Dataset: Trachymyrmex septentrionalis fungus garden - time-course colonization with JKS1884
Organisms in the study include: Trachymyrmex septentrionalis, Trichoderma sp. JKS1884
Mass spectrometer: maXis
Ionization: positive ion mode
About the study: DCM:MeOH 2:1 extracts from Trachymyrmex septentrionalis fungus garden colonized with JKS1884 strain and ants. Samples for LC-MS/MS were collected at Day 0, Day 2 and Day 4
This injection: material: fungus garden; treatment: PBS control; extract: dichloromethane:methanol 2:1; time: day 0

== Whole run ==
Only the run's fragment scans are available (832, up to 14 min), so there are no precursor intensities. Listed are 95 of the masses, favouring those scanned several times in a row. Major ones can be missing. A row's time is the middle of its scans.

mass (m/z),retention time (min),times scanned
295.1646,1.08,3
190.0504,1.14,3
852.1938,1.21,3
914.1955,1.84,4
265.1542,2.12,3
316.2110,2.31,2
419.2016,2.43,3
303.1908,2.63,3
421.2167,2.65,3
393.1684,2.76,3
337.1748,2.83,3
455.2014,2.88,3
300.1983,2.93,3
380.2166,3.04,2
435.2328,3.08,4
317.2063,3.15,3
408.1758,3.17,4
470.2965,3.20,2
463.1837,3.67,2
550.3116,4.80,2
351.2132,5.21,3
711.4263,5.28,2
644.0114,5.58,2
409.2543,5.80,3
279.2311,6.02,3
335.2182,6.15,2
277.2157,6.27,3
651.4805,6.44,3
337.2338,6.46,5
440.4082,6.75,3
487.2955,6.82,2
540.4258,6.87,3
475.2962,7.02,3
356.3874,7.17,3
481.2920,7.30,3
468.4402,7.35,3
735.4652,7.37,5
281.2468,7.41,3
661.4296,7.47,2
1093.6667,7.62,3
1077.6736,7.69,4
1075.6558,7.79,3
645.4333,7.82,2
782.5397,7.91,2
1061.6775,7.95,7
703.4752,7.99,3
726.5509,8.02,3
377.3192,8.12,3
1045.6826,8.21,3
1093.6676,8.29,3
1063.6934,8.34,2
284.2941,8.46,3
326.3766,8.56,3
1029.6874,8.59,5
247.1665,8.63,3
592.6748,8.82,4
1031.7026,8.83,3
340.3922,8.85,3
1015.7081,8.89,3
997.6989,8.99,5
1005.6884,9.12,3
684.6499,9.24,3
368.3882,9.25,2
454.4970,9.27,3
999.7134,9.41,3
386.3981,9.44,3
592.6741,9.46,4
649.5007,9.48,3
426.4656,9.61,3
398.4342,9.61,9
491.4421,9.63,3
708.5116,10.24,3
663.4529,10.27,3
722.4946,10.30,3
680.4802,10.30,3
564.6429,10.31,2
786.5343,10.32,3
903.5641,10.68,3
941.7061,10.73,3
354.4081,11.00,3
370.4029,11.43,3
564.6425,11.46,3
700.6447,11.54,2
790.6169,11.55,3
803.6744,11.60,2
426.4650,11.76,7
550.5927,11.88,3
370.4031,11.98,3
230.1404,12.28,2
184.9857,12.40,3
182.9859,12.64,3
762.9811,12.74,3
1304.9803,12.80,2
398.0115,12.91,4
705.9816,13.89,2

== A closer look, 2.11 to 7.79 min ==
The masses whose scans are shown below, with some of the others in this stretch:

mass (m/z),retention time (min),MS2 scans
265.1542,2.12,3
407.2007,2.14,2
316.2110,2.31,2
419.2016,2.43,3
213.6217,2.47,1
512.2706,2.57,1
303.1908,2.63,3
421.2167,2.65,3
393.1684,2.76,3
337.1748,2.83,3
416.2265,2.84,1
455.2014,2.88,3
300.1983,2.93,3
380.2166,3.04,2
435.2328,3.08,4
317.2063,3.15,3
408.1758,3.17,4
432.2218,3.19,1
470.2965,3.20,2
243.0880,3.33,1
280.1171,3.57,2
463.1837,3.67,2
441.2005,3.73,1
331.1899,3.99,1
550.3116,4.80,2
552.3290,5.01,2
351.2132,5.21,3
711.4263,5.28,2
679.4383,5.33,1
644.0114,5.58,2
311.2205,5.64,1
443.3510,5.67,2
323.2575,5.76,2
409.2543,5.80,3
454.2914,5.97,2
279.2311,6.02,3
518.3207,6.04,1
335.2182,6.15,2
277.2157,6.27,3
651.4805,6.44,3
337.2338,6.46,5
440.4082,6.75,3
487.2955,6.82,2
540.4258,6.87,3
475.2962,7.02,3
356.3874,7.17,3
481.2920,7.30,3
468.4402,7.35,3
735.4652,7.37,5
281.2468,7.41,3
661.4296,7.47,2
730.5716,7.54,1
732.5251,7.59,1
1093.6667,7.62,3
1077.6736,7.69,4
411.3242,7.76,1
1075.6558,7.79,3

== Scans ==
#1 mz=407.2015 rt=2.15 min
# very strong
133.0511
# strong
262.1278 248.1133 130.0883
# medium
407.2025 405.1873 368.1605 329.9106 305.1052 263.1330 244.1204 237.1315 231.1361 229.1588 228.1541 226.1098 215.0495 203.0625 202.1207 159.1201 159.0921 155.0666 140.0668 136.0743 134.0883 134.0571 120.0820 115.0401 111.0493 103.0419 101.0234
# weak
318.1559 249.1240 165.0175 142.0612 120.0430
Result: By mass alone: 159.0921 C10H11N2+, 120.0820 C8H10N+, 115.0401 C5H7O3+, 101.0234 C4H5O3+. No formula scored well. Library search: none.

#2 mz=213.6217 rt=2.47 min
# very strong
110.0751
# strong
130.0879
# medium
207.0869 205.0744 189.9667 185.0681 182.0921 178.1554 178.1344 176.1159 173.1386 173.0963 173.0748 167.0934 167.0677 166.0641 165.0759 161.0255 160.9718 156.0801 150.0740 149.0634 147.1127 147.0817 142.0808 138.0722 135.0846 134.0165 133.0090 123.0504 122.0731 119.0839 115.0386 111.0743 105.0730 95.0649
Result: No formula scored well. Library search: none.

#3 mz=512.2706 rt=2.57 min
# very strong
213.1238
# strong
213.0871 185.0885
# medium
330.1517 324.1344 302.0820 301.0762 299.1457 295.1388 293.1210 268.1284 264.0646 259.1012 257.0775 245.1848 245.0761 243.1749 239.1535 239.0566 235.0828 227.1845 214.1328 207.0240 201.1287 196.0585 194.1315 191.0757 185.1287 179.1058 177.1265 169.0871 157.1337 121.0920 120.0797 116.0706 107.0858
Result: By mass alone: 116.0706 C5H10NO2+, 107.0858 C8H11+. No formula scored well. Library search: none.

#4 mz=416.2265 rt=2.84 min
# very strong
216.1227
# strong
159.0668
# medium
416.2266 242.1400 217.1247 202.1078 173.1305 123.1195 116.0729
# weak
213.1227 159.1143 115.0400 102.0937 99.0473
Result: C20H34NO8+; most likely C20H33NO8 as [M+H]+. No structure assigned.
Fragment ions: 159.0668 C7H11O4+ | 202.1078 C9H16NO4+ | 216.1227 C10H18NO4+ | 242.1400 C12H20NO4+ | 416.2266 C20H34NO8+ precursor
Candidates for C20H33NO8 [M+H]+, with the chance of each: COC(=O)CCC(=O)OCCN1C(C)(C)CC(OC(=O)CCC(=O)O)CC1(C)C (in silico) (17%) | other (83%)

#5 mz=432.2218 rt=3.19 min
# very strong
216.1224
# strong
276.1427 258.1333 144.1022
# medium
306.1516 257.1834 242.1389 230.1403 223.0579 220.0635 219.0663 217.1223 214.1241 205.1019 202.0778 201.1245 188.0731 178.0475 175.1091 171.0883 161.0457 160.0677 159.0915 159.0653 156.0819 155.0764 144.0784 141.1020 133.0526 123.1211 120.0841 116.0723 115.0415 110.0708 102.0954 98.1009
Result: By mass alone: 156.0819 C11H10N+, 116.0723 C5H10NO2+. No formula scored well. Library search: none.

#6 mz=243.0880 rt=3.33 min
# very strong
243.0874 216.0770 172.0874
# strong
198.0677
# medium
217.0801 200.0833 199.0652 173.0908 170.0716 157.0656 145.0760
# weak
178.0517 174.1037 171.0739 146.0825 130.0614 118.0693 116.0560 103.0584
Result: Putatively lumichrome (C12H10N4O2, [M+H]+): Cc1cc2nc3nc(O)nc(O)c3nc2cc1C.
Fragment ions: 145.0760 C9H9N2+ (C3H2N2O2 lost) | 170.0716 C10H8N3+ (C2H3NO2 lost) | 172.0874 C10H10N3+ (C2HNO2 lost) | 198.0677 C11H8N3O+ (CH3NO lost) | 200.0833 C11H10N3O+ (HNCO lost) | 216.0770 C11H10N3O2+ (HCN lost) | 243.0874 C12H11N4O2+ precursor

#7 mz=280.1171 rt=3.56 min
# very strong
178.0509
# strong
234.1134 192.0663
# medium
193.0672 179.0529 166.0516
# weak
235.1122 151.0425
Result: C14H18NO5+; most likely C14H17NO5 as [M+H]+. No structure assigned.
Fragment ions: 166.0516 C8H8NO3+ | 178.0509 C9H8NO3+ | 192.0663 C10H10NO3+ (C4H8O2 lost) | 234.1134 C13H16NO3+ (CH2O2 lost)
Candidates for C14H17NO5 [M+H]+, with the chance of each: CC(C)CC(C(=O)O)N1Cc2c(O)cc(O)cc2C1=O (in silico) (22%) | other (78%)

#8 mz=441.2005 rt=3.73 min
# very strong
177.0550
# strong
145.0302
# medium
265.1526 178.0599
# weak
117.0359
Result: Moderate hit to Diferuloyl putrescine, COc1cc(C=CC(=O)NCCCCNC(=O)C=Cc2ccc(O)c(OC)c2)ccc1O; C24H28N2O6 as [M+H]+. The formula is firmer than the structure.
Fragment ions: 145.0302 C9H5O2+ | 177.0550 C10H9O3+

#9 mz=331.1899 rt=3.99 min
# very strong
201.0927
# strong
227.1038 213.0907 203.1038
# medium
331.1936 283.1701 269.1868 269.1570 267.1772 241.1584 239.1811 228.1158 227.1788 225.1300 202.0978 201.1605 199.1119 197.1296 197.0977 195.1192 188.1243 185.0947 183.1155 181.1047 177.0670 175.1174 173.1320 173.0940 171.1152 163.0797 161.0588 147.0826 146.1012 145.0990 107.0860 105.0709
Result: C20H27O4+; most likely C20H26O4 as [M+H]+. No structure assigned.

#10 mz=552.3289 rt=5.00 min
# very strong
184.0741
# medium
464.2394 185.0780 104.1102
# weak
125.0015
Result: C26H51NO9P+; most likely C26H50NO9P as [M+H]+. No structure assigned.
Fragment ions: 184.0741 C5H15NO4P+

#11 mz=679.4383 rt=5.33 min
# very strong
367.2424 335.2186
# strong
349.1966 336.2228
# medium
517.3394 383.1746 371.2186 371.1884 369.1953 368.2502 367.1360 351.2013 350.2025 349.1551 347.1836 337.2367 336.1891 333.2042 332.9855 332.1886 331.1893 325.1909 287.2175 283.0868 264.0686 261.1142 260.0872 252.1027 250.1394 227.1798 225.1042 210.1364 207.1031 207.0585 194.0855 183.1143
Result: Ion formula probably C36H64NaO10+. This scan alone may not settle the call.
Fragment ions: 207.1031 C12H15O3+ | 227.1798 C17H23+ | 261.1142 C15H17O4+ | 331.1893 C18H28NaO4+ | 333.2042 C18H30NaO4+ | 337.2367 C18H34NaO4+ | 351.2013 C16H31O8+ | 371.1884 C22H27O5+ | 383.1746 C19H27O8+

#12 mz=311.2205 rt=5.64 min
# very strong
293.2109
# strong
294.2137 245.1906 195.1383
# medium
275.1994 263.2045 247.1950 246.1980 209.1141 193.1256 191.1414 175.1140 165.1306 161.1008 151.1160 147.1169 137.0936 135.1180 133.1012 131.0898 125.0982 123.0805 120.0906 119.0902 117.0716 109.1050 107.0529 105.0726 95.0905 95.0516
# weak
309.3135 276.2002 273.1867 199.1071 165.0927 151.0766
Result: C18H31O4+; most likely C18H30O4 as [M+H]+. No structure assigned.
Fragment ions: 117.0716 C9H9+ | 123.0805 C8H11O+ | 133.1012 C10H13+ | 135.1180 C10H15+ | 147.1169 C11H15+ | 151.0766 C9H11O2+ | 165.0927 C10H13O2+ | 195.1383 C12H19O2+ | 245.1906 C17H25O+ | 293.2109 C18H29O3+ (H2O lost)

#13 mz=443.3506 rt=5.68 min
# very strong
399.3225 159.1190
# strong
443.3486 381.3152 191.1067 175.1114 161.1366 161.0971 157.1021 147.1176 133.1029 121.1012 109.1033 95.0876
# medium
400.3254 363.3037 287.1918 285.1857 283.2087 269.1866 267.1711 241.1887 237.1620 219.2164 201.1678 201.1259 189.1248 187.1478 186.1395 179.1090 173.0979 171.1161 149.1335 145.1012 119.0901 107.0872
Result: Ion formula probably C29H47O3+. Another ion of the same compound would help confirm this.

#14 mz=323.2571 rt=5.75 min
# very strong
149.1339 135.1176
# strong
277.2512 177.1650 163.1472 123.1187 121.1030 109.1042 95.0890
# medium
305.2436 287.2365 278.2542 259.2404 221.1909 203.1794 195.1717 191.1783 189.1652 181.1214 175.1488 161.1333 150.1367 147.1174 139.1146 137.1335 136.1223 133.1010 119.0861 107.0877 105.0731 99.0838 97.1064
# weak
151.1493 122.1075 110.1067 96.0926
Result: C20H35O3+; most likely C20H34O3 as [M+H]+. No structure assigned. This scan alone may not settle the call.
Fragment ions: 119.0861 C9H11+ | 133.1010 C10H13+ | 135.1176 C10H15+ | 137.1335 C10H17+ | 147.1174 C11H15+ | 149.1339 C11H17+ | 151.1493 C11H19+ | 161.1333 C12H17+ | 175.1488 C13H19+ | 177.1650 C13H21+ | 189.1652 C14H21+ | 203.1794 C15H23+ | 221.1909 C15H25O+ | 287.2365 C20H31O+ (2 H2O lost)
Candidates for C20H34O3 [M+H]+, with the chance of each: Imbricatolic Acid, C=C1CCC2C(C)(C(=O)O)CCCC2(C)C1CCC(C)CCO (37%) | C=C1CCC2C(C)(C(=O)O)CCCC2(C)C1CC(O)C(C)CC (3%) | other (60%)

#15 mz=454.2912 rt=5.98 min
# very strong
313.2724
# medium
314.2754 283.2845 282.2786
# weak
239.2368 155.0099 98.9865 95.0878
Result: lysophosphatidylethanolamine; LPE 16:0; C21H44NO7P; [M+H]+. The spectrum gives chain length, not branching or attachment site.

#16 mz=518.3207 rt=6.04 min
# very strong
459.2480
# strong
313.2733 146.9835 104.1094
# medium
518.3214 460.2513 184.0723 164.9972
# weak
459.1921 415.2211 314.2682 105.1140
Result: [M+Na]+ of LPC 16:0, C24H50NO7P.
Fragment ions: 146.9835 C2H5NaO4P+ | 313.2733 C19H37O3+ | 459.2480 C21H41NaO7P+ (C3H9N lost) | 518.3214 C24H50NNaO7P+ precursor

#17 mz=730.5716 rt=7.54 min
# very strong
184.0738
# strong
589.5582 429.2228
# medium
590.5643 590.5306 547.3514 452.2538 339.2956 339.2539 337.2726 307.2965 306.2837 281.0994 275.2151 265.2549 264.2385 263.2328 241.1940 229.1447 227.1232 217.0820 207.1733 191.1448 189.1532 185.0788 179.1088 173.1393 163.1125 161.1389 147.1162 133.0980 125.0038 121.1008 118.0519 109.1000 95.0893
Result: Ion formula probably C41H81NO7P+.
Fragment ions: 121.1008 C9H13+ | 163.1125 C11H15O+ | 184.0738 C5H15NO4P+ | 191.1448 C13H19O+ | 229.1447 C12H21O4+ | 265.2549 C18H33O+ | 339.2539 C20H35O4+ | 339.2956 C24H37N+• | 589.5582 C39H73O3+ | 590.5306 C34H73NO4P+

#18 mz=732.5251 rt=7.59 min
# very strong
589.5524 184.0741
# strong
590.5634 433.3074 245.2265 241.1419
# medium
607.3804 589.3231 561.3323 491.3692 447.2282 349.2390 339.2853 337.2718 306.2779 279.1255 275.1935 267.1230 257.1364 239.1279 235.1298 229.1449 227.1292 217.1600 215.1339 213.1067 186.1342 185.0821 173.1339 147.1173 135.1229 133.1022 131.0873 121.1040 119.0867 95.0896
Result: By mass alone: 173.1339 C13H17+, 147.1173 C11H15+, 133.1022 C10H13+, 131.0873 C10H11+, 119.0867 C9H11+. No formula scored well. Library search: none.

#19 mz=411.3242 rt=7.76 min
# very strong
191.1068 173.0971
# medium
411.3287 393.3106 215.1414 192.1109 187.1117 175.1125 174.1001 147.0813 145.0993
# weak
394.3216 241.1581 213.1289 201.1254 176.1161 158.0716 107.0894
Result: C28H43O2+; most likely C28H42O2 as [M+H]+. No structure assigned. Class: Steroids and steroid derivatives.
Fragment ions: 147.0813 C10H11O+ | 173.0971 C12H13O+ | 175.1125 C12H15O+ | 187.1117 C13H15O+ | 191.1068 C12H15O2+ | 213.1289 C15H17O+ | 411.3287 C28H43O2+ precursor
Candidates, with the chance of each: C=C(CCC(C)C1CCC2C3=C(CCC21C)C1(C)CCC(O)CC1=CC3=O)C(C)C as [M+H]+ (in silico) (18%) | Ergosterol peroxide, CC(C)C(C)C=CC(C)C1CCC2C1(C)CCC1C23C=CC2(CC(O)CCC12C)OO3 as [M+H-H2O]+ (13%) | other (69%)

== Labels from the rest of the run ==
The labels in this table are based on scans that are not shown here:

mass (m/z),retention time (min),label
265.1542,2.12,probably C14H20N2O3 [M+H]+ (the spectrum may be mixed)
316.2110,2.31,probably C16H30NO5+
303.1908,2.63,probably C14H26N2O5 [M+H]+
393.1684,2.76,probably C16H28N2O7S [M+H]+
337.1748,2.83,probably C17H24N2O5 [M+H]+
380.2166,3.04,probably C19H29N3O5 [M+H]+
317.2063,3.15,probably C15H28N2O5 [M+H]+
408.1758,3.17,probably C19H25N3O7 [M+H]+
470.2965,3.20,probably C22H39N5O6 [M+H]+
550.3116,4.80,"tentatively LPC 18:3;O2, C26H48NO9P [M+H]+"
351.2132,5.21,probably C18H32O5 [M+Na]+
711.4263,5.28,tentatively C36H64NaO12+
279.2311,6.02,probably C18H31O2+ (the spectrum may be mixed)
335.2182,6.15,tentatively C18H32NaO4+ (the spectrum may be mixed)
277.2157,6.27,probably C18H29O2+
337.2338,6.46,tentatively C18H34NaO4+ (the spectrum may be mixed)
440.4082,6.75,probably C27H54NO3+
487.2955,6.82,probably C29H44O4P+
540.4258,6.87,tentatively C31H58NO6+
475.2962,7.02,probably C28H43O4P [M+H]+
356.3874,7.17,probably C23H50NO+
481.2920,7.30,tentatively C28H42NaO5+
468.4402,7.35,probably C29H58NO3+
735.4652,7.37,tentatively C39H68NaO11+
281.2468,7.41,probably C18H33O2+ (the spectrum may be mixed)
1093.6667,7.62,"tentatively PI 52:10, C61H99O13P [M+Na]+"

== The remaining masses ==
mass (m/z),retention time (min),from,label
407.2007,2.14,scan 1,no label
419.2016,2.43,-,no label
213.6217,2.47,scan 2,no label
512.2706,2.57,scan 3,no label
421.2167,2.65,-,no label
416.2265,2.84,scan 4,probably C20H33NO8 [M+H]+
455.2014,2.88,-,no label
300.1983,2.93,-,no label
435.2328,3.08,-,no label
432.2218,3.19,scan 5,no label
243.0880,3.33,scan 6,"putatively lumichrome, C12H10N4O2 [M+H]+"
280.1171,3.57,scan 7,probably C14H17NO5 [M+H]+
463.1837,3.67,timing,probably [M+Na]+ of the molecule that gives 441.2005 (tentatively Diferuloyl putrescine or an isomer)
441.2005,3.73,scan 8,"tentatively Diferuloyl putrescine or an isomer, C24H28N2O6 [M+H]+"
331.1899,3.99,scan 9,probably C20H26O4 [M+H]+
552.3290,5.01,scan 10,probably C26H50NO9P [M+H]+
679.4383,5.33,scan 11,tentatively C36H64NaO10+
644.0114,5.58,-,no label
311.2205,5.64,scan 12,probably C18H30O4 [M+H]+
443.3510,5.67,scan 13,tentatively C29H47O3+
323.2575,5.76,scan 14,probably C20H34O3 [M+H]+
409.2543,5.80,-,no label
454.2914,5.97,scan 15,"LPE 16:0, C21H44NO7P [M+H]+"
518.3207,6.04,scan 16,"LPC 16:0, C24H50NO7P [M+Na]+"
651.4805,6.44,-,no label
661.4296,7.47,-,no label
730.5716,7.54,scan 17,tentatively C41H81NO7P+
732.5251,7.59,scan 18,no label
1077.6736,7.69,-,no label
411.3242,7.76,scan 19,probably C28H42O2 [M+H]+
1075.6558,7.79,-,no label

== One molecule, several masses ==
- At 3.73 min, 2 masses probably come from one molecule, tentatively Diferuloyl putrescine or an isomer (C24H28N2O6): 441.2005 [M+H]+ and 463.1837 [M+Na]+.